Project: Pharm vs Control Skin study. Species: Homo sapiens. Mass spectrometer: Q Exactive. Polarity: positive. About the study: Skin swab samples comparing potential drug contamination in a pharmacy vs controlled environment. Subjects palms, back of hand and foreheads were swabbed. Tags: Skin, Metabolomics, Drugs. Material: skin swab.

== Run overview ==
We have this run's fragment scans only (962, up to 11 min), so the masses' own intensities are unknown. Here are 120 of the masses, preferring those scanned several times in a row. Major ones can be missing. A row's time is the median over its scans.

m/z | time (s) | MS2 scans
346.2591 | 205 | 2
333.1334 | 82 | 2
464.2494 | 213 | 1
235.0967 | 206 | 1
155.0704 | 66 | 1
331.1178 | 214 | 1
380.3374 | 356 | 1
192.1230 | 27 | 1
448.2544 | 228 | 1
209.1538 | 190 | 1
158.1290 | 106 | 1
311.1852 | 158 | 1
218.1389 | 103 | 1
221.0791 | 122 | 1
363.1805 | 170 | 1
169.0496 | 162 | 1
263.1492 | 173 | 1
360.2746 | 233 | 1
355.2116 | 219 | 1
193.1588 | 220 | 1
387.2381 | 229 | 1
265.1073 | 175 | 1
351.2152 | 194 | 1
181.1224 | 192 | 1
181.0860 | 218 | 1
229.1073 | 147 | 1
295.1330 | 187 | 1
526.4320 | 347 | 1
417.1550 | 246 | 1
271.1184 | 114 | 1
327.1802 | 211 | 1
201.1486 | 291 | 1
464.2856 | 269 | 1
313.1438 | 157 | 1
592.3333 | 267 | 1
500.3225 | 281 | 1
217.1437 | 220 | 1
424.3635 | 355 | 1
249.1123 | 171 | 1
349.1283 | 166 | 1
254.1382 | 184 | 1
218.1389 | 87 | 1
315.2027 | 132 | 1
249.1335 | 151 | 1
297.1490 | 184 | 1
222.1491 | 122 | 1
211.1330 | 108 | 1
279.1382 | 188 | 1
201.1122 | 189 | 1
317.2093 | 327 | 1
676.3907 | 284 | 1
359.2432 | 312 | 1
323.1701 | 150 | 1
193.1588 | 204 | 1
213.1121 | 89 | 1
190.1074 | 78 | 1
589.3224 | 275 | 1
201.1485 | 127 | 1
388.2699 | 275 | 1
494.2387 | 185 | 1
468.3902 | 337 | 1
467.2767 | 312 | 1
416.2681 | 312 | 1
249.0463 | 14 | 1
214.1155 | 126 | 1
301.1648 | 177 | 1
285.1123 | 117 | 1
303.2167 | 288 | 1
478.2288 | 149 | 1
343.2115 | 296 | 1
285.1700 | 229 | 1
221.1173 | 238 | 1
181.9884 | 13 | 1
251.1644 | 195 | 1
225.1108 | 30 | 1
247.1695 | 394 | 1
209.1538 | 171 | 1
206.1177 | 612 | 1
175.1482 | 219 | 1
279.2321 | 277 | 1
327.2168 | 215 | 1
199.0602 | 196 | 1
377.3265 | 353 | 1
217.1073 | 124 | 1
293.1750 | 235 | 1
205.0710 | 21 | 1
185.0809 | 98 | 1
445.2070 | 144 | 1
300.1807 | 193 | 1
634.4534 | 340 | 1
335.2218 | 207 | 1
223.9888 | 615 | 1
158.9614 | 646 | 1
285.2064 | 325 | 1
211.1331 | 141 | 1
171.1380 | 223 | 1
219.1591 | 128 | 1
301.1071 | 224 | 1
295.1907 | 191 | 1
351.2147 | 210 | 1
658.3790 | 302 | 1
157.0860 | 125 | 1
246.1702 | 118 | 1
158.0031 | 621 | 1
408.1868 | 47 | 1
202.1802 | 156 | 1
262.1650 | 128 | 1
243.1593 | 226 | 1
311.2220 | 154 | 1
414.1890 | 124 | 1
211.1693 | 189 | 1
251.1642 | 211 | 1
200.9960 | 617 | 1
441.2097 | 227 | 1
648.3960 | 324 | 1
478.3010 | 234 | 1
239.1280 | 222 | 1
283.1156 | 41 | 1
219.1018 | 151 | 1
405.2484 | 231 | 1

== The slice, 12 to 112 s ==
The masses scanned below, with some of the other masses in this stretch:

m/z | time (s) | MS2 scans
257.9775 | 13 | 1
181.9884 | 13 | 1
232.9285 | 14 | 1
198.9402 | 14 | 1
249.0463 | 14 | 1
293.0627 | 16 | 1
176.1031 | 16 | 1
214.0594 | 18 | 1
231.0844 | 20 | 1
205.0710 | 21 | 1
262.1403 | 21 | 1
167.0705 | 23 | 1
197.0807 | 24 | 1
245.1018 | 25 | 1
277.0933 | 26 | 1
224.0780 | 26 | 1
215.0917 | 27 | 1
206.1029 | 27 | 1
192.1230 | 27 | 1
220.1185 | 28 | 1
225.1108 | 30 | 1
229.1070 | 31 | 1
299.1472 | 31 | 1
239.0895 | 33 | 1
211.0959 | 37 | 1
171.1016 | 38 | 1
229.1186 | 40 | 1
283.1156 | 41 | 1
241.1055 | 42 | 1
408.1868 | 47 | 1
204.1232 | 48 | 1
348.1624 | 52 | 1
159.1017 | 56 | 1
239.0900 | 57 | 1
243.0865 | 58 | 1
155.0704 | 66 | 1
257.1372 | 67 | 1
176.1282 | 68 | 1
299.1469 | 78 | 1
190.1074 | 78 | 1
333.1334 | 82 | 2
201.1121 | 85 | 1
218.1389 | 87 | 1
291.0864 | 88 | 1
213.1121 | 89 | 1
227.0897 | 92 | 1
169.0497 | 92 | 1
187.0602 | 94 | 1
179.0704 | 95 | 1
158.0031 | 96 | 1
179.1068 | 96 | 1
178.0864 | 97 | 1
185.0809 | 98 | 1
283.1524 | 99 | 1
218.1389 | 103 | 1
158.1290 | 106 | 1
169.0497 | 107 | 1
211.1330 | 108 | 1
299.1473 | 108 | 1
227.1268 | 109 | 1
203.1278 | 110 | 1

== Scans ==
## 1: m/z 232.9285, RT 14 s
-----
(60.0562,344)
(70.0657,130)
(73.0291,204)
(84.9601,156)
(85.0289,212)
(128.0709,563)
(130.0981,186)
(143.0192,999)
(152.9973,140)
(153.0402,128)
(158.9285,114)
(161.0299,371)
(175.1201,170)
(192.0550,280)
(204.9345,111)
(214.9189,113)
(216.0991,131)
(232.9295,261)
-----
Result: Reads as inorganic or metal-containing ion. This scan alone may not settle the call.

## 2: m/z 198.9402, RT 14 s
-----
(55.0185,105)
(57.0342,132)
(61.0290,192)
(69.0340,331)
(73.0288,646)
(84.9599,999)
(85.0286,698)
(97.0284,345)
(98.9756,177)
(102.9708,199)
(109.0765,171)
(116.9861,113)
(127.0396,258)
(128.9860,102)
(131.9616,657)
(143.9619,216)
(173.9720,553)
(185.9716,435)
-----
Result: Reads as inorganic or metal-containing ion. This scan alone may not settle the call.

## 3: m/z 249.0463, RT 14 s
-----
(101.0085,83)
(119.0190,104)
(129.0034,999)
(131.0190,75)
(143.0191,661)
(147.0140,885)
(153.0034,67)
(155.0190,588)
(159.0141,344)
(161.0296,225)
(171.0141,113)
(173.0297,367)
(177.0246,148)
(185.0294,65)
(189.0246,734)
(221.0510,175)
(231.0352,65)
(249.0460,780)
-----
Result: Losses from the precursor: CO to 221.0510, C2H4O2 to 189.0246.

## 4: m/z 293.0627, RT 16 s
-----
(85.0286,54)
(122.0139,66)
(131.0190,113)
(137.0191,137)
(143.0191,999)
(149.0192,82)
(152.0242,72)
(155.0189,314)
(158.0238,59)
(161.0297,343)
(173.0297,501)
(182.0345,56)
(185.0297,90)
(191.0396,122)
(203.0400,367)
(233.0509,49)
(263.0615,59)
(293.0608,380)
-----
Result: Ranked ion formulas (unconfirmed): C7H18O10P+ 0.11. Low-mass fragments fit 85.0286 C4H5O2+.

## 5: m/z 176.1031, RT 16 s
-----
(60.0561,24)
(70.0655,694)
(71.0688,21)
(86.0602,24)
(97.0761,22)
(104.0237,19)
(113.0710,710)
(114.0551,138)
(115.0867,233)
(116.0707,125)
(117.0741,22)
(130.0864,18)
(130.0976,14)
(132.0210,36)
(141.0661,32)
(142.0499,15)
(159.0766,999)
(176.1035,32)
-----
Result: [M+H]+ of Citrulline (C6H13N3O3); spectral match. NC(=O)NCCCC(N)C(=O)O. Belongs to Organic acids and derivatives > Carboxylic acids and derivatives.
Peak formulas, by exact mass:
- 70.0655 C4H8N+ (C2H6N2O3 lost)
- 86.0602 C4H8NO+ (C2H6N2O2 lost)
- 97.0761 C5H9N2+ (CH5NO3 lost)
- 113.0710 C5H9N2O+ (CH5NO2 lost)
- 114.0551 C5H8NO2+ (CH6N2O lost)
- 115.0867 C5H11N2O+ (CH3NO2 lost)
- 116.0707 C5H10NO2+ (*CCCC(N)C(=O)O)
- 130.0976 C5H12N3O+ (CH2O2 lost)
- 141.0661 C6H9N2O2+ (H2O + NH3 lost)
- 159.0766 C6H11N2O3+ (NH3 lost)
- 176.1035 C6H14N3O3+ (precursor)

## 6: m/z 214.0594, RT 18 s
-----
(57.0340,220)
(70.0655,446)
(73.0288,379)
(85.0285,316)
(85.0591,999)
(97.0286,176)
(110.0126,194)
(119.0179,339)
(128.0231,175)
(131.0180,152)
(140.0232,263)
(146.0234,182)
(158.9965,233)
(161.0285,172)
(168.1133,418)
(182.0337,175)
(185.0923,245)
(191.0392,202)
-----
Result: Appears at about the same time as scan 5, and together they fit one molecule, C6H13N3O3, as [M+H]+ there and [M+K]+ here. Going by this scan only: Losses from the precursor: CH4O to 182.0337. Low-mass fragments fit 97.0286 C5H5O2+, 85.0285 C4H5O2+, 73.0288 C3H5O2+, 57.0340 C3H5O+.

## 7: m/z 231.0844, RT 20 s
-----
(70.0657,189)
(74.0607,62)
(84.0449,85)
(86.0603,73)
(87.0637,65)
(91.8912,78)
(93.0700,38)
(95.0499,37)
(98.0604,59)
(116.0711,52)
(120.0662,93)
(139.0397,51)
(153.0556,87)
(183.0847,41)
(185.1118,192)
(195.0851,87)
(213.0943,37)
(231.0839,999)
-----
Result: Low-mass fragments fit 98.0604 C5H8NO+, 93.0700 C7H9+, 86.0603 C4H8NO+, 84.0449 C4H6NO+, 70.0657 C4H8N+. Commonly read as 84.0449 (glutamate or glutamine fragment), 70.0657 (proline immonium), though other structures fit.

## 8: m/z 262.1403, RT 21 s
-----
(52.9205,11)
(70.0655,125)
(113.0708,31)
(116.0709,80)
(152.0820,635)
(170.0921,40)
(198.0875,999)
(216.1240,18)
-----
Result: Ranked ion formulas (unconfirmed): C10H20N3O5+ 0.25. Low-mass fragments fit 116.0709 C5H10NO2+, 70.0655 C4H8N+.

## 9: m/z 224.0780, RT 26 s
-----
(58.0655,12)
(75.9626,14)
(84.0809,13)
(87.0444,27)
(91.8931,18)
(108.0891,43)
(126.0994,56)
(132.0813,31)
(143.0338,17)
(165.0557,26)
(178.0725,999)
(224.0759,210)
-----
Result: Tentative composition C8H10N5O3+. This spectrum alone may not be enough to confirm it.
Peak formulas, by exact mass:
- 178.0725 C7H8N5O+ (CH2O2 lost)
- 224.0759 C8H10N5O3+ (precursor)
Possible structures for C8H9N5O3 [M+H]+ (probability):
- 2-[(6-oxo-1,7-dihydropurin-2-yl)amino]propanoic acid, CC(Nc1nc2nc[nH]c2c(=O)[nH]1)C(=O)O 0.33
- none of these 0.67

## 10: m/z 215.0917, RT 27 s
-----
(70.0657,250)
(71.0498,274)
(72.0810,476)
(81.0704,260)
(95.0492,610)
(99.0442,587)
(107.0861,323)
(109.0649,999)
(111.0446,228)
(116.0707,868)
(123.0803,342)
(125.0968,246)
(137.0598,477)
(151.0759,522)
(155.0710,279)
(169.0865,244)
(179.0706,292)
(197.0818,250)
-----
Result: Losses from the precursor: H2O to 197.0818, 2 H2O to 179.0706, C2H4O2 to 155.0710, CH2O2 + H2O to 151.0759. Low-mass fragments fit 169.0865 C9H13O3+, 151.0759 C9H11O2+, 137.0598 C8H9O2+, 111.0446 C6H7O2+, 109.0649 C7H9O+, 107.0861 C8H11+, 99.0442 C5H7O2+, 95.0492 C6H7O+, 81.0704 C6H9+, 72.0810 C4H10N+.

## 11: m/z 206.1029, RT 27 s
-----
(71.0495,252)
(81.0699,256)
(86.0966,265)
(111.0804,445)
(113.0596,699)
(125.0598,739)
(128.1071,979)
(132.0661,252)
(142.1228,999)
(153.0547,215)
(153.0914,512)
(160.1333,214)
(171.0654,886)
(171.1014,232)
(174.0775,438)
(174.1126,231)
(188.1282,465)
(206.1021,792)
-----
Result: Tentative composition C8H16NO5+. This spectrum alone may not be enough to confirm it.
Peak formulas, by exact mass:
- 71.0495 C4H7O+ (C4H9NO4 lost)
- 81.0699 C6H9+ (C2H7NO5 lost)
- 111.0804 C7H11O+ (CH5NO4 lost)
- 113.0596 C6H9O2+ (C2H7NO3 lost)
- 125.0598 C7H9O2+
- 153.0547 C8H9O3+ (2 H2O + NH3 lost)
- 171.0654 C8H11O4+ (H2O + NH3 lost)
- 206.1021 C8H16NO5+ (precursor)

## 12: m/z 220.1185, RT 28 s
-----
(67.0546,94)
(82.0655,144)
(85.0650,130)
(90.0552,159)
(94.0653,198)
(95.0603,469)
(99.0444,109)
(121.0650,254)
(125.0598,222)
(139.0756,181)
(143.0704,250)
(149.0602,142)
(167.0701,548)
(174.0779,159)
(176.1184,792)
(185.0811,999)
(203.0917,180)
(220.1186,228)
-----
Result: Tentative composition C9H18NO5+. This scan alone may not settle the call.
Peak formulas, by exact mass:
- 67.0546 C5H7+ (C4H11NO5 lost)
- 85.0650 C5H9O+ (C4H9NO4 lost)
- 99.0444 C5H7O2+ (C4H11NO3 lost)
- 121.0650 C8H9O+
- 125.0598 C7H9O2+
- 139.0756 C8H11O2+
- 143.0704 C7H11O3+ (C2H7NO2 lost)
- 149.0602 C9H9O2+
- 167.0701 C9H11O3+ (2 H2O + NH3 lost)
- 185.0811 C9H13O4+ (H2O + NH3 lost)
- 203.0917 C9H15O5+ (NH3 lost)
- 220.1186 C9H18NO5+ (precursor)

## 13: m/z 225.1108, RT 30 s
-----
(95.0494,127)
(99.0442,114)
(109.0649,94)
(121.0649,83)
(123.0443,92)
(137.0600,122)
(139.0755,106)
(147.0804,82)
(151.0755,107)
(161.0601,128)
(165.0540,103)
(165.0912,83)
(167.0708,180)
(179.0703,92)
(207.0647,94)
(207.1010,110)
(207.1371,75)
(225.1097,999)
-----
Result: Losses from the precursor: H2O to 207.1010. Low-mass fragments fit 167.0708 C9H11O3+, 165.0912 C10H13O2+, 151.0755 C9H11O2+, 139.0755 C8H11O2+, 137.0600 C8H9O2+, 123.0443 C7H7O2+, 121.0649 C8H9O+, 109.0649 C7H9O+, 99.0442 C5H7O2+, 95.0494 C6H7O+.

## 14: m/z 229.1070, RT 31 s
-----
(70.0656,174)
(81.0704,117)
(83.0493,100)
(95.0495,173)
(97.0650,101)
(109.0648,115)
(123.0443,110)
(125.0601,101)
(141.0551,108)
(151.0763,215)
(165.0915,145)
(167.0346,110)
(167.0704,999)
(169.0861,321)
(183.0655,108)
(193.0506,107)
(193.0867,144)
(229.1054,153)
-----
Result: Losses from the precursor: 2 H2O to 193.0867, C2H6O to 183.0655, C2H4O2 to 169.0861, CH2O2 + H2O to 165.0915. Low-mass fragments fit 169.0861 C9H13O3+, 167.0704 C9H11O3+, 165.0915 C10H13O2+, 141.0551 C7H9O3+, 125.0601 C7H9O2+, 123.0443 C7H7O2+, 109.0648 C7H9O+, 97.0650 C6H9O+, 95.0495 C6H7O+, 83.0493 C5H7O+, 81.0704 C6H9+, 70.0656 C4H8N+. Commonly read as 70.0656 (proline immonium), though other structures fit.

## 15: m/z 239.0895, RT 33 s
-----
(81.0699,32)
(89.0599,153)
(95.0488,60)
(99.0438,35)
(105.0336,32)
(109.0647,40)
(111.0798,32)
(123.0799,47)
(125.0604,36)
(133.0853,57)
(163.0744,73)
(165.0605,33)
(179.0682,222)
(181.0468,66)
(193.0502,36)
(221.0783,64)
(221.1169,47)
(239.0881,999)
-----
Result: C10H16NaO5+; most likely C10H16O5 as [M+Na]+. No structure assigned. This scan alone may not settle the call.
Peak formulas, by exact mass:
- 81.0699 C6H9+ (C4H7NaO5 lost)
- 89.0599 C4H9O2+ (C6H7NaO3 lost)
- 95.0488 C6H7O+ (C4H9NaO4 lost)
- 99.0438 C5H7O2+ (C5H9NaO3 lost)
- 105.0336 C7H5O+
- 109.0647 C7H9O+ (C3H7NaO4 lost)
- 111.0798 C7H11O+ (C3H5NaO4 lost)
- 125.0604 C7H9O2+ (C3H7NaO3 lost)
- 133.0853 C6H13O3+ (C4H3NaO2 lost)
- 179.0682 C8H12NaO3+ (C2H4O2 lost)
- 181.0468 C7H10NaO4+ (C3H6O lost)
- 221.0783 C10H14NaO4+ (H2O lost)
- 239.0881 C10H16NaO5+ (precursor)

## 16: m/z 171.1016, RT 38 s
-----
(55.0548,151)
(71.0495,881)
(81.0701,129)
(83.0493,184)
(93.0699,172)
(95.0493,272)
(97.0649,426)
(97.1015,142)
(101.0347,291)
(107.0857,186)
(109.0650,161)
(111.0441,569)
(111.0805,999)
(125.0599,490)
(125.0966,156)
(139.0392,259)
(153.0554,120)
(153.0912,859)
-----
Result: C9H15O3+; most likely C9H14O3 as [M+H]+. No structure assigned.
Peak formulas, by exact mass:
- 55.0548 C4H7+ (C5H8O3 lost)
- 71.0495 C4H7O+ (C5H8O2 lost)
- 81.0701 C6H9+ (C3H6O3 lost)
- 83.0493 C5H7O+ (C4H8O2 lost)
- 93.0699 C7H9+ (C2H6O3 lost)
- 95.0493 C6H7O+ (C3H8O2 lost)
- 97.0649 C6H9O+ (C3H6O2 lost)
- 97.1015 C7H13+ (C2H2O3 lost)
- 107.0857 C8H11+ (CH2O2 + H2O lost)
- 109.0650 C7H9O+ (C2H6O2 lost)
- 111.0441 C6H7O2+ (C3H8O lost)
- 111.0805 C7H11O+ (C2H4O2 lost)
- 125.0599 C7H9O2+ (C2H6O lost)
- 153.0912 C9H13O2+ (H2O lost)

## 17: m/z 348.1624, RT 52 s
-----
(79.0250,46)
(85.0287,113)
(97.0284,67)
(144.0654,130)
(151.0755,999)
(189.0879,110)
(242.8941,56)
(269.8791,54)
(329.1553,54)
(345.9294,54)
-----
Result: Ranked ion formulas (unconfirmed): C19H26NO3S+ 0.10. Low-mass fragments fit 151.0755 C9H11O2+, 144.0654 C6H10NO3+, 97.0284 C5H5O2+, 85.0287 C4H5O2+.

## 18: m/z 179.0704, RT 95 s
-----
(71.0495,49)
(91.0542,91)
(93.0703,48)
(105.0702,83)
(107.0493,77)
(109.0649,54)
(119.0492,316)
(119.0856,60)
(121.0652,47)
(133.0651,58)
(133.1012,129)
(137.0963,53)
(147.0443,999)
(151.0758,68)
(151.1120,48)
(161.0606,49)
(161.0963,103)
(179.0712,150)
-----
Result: [M+H]+ of C10H10O3; a weak lead is Methyl 4-hydroxycinnamate, COC(=O)C=Cc1ccc(O)cc1 or something close to it.
Peak formulas, by exact mass:
- 71.0495 C4H7O+ (C6H4O2 lost)
- 91.0542 C7H7+ (C3H4O3 lost)
- 93.0703 C7H9+ (C3H2O3 lost)
- 105.0702 C8H9+ (C2H2O3 lost)
- 107.0493 C7H7O+ (C3H4O2 lost)
- 109.0649 C7H9O+ (C3H2O2 lost)
- 119.0492 C8H7O+ (C2H4O2 lost)
- 121.0652 C8H9O+ (C2H2O2 lost)
- 133.0651 C9H9O+ (CH2O2 lost)
- 147.0443 C9H7O2+ (CH4O lost)
- 151.0758 C9H11O2+ (CO lost)
- 161.0606 C10H9O2+ (H2O lost)
- 179.0712 C10H11O3+ (precursor)
Possible structures for C10H10O3 [M+H]+ (probability):
- Methyl 4-hydroxycinnamate, COC(=O)C=Cc1ccc(O)cc1 0.39
- Coniferyl aldehyde, COc1cc(C=CC=O)ccc1O 0.07
- none of these 0.54

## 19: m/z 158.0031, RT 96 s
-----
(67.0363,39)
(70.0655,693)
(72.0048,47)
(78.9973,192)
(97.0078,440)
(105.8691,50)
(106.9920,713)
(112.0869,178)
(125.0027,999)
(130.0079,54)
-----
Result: Not annotated.

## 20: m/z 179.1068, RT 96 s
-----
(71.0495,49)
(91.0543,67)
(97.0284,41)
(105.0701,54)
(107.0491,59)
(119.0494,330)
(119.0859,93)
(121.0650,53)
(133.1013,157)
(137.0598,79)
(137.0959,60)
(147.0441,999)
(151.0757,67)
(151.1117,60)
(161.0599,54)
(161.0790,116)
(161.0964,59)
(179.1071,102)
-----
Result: The ion is C11H15O2+. Some main peaks are unassigned, so the spectrum may be mixed.

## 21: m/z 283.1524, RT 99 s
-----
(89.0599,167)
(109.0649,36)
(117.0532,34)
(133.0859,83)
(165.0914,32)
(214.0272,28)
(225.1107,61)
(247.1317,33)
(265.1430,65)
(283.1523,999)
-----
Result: C13H24NaO5+; most likely C13H24O5 as [M+Na]+. No structure assigned.
Peak formulas, by exact mass:
- 89.0599 C4H9O2+ (C9H15NaO3 lost)
- 109.0649 C7H9O+
- 133.0859 C6H13O3+ (C7H11NaO2 lost)
- 165.0914 C10H13O2+
- 225.1107 C10H18NaO4+ (C3H6O lost)
- 283.1523 C13H24NaO5+ (precursor)

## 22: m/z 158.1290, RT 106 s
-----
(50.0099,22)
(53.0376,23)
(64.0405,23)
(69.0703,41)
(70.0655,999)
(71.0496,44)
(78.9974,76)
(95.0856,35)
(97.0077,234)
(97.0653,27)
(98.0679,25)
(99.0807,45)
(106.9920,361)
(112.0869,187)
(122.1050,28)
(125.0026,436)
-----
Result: Tentative composition C7H16N3O+.
Peak formulas, by exact mass:
- 69.0703 C5H9+ (C2H7N3O lost)
- 70.0655 C4H8N+ (C3H8N2O lost)
- 71.0496 C4H7O+ (C3H9N3 lost)
- 99.0807 C6H11O+ (CH5N3 lost)
- 112.0869 C5H10N3+ (C2H6O lost)

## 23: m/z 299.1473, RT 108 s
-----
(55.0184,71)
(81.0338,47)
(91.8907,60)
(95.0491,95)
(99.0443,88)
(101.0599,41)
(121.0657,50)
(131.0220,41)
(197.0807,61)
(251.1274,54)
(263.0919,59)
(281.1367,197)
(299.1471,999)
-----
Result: Tentative composition C13H24NaO6+. This scan alone may not settle the call.
Peak formulas, by exact mass:
- 55.0184 C3H3O+
- 81.0338 C5H5O+
- 95.0491 C6H7O+
- 99.0443 C5H7O2+
- 101.0599 C5H9O2+ (C8H15NaO4 lost)
- 121.0657 C8H9O+
- 197.0807 C10H13O4+
- 281.1367 C13H22NaO5+ (H2O lost)
- 299.1471 C13H24NaO6+ (precursor)

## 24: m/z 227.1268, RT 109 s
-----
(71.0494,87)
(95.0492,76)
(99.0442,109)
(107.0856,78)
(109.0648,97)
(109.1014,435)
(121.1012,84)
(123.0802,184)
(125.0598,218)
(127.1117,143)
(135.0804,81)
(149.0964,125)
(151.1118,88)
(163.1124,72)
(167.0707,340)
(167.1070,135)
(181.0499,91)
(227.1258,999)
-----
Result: Low-mass fragments fit 167.1070 C10H15O2+, 167.0707 C9H11O3+, 163.1124 C11H15O+, 151.1118 C10H15O+, 149.0964 C10H13O+, 135.0804 C9H11O+, 127.1117 C8H15O+, 125.0598 C7H9O2+, 121.1012 C9H13+, 109.1014 C8H13+, 109.0648 C7H9O+, 107.0856 C8H11+, 99.0442 C5H7O2+, 95.0492 C6H7O+, 71.0494 C4H7O+.

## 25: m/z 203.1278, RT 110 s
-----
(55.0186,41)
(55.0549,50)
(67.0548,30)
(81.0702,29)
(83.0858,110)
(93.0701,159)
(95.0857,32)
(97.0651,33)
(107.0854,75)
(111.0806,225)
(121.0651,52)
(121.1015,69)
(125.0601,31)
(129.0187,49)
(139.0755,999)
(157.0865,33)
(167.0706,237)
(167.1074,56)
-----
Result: [M+H]+ of C10H18O4; a weak lead is Sebacic acid, O=C(O)CCCCCCCCC(=O)O or something close to it.
Peak formulas, by exact mass:
- 55.0186 C3H3O+ (C7H16O3 lost)
- 55.0549 C4H7+ (C6H12O4 lost)
- 83.0858 C6H11+ (C4H8O4 lost)
- 93.0701 C7H9+
- 107.0854 C8H11+
- 111.0806 C7H11O+ (C3H8O3 lost)
- 121.0651 C8H9O+
- 121.1015 C9H13+
- 139.0755 C8H11O2+
- 167.1074 C10H15O2+ (2 H2O lost)
Possible structures for C10H18O4 [M+H]+ (probability):
- Sebacic acid, O=C(O)CCCCCCCCC(=O)O 0.43
- none of these 0.57

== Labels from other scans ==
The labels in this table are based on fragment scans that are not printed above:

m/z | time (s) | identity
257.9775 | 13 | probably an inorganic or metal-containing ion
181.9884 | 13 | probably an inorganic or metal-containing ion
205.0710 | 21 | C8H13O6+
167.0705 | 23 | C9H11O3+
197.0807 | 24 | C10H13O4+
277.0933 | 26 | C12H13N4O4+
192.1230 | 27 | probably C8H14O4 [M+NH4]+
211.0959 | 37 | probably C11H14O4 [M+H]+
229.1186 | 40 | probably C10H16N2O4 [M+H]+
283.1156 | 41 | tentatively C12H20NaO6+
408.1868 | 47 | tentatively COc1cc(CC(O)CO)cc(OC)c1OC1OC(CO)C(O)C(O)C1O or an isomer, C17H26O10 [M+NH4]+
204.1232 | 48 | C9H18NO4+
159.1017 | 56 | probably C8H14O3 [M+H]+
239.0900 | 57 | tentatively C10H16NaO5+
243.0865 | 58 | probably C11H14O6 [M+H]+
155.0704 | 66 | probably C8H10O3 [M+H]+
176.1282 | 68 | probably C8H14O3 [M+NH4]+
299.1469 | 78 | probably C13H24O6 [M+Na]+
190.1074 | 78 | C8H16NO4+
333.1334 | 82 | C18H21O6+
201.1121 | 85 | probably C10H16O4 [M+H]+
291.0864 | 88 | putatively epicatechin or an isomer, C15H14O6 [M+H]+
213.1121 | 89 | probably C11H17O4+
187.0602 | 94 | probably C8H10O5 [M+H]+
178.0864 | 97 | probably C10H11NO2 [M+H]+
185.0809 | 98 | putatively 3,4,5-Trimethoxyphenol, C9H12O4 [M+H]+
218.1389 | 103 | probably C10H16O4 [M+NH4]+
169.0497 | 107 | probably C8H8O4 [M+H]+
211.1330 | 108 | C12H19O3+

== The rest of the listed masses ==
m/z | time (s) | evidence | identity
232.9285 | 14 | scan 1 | probably an inorganic or metal-containing ion
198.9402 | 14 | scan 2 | probably an inorganic or metal-containing ion
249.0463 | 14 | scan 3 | unknown
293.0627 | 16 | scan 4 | unknown
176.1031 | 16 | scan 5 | putatively Citrulline, C6H13N3O3 [M+H]+
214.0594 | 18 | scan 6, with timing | probably [M+K]+ of the molecule that gives 176.1031 (putatively Citrulline)
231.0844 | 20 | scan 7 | unknown
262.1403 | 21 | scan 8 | unknown
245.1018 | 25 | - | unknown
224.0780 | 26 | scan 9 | tentatively C8H10N5O3+
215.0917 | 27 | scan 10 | unknown
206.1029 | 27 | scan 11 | tentatively C8H16NO5+
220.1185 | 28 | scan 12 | tentatively C9H18NO5+
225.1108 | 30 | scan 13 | unknown
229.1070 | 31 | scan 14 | unknown
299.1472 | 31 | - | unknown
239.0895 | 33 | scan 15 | probably C10H16O5 [M+Na]+
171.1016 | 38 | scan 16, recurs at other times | probably C9H14O3 [M+H]+ (perhaps background, or a peak's tail)
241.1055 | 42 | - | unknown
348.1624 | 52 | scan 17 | unknown
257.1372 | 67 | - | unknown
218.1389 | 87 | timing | probably [M+NH4]+ of the molecule that gives 201.1121 (C10H16O4)
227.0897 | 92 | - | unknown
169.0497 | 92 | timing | probably [M+H-H2O]+ of the molecule that gives 187.0602 (C8H10O5)
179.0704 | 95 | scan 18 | tentatively Methyl 4-hydroxycinnamate or an isomer, C10H10O3 [M+H]+
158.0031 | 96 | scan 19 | unknown
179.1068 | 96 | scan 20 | probably C11H15O2+ (the spectrum may be mixed)
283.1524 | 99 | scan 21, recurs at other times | probably C13H24O5 [M+Na]+ (perhaps background, or a peak's tail)
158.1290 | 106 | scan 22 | tentatively C7H16N3O+
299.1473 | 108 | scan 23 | tentatively C13H24NaO6+
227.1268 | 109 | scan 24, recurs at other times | unknown (perhaps background, or a peak's tail)
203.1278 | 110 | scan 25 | tentatively Sebacic acid or an isomer, C10H18O4 [M+H]+

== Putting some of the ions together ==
- At 16 s, 2 masses probably come from one molecule, putatively Citrulline (C6H13N3O3): 176.1031 [M+H]+ and 214.0594 [M+K]+.
- At 85 s, 2 masses probably come from one molecule, C10H16O4: 201.1121 [M+H]+ and 218.1389 [M+NH4]+.
- At 94 s, 2 masses probably come from one molecule, C8H10O5: 187.0602 [M+H]+ and 169.0497 [M+H-H2O]+.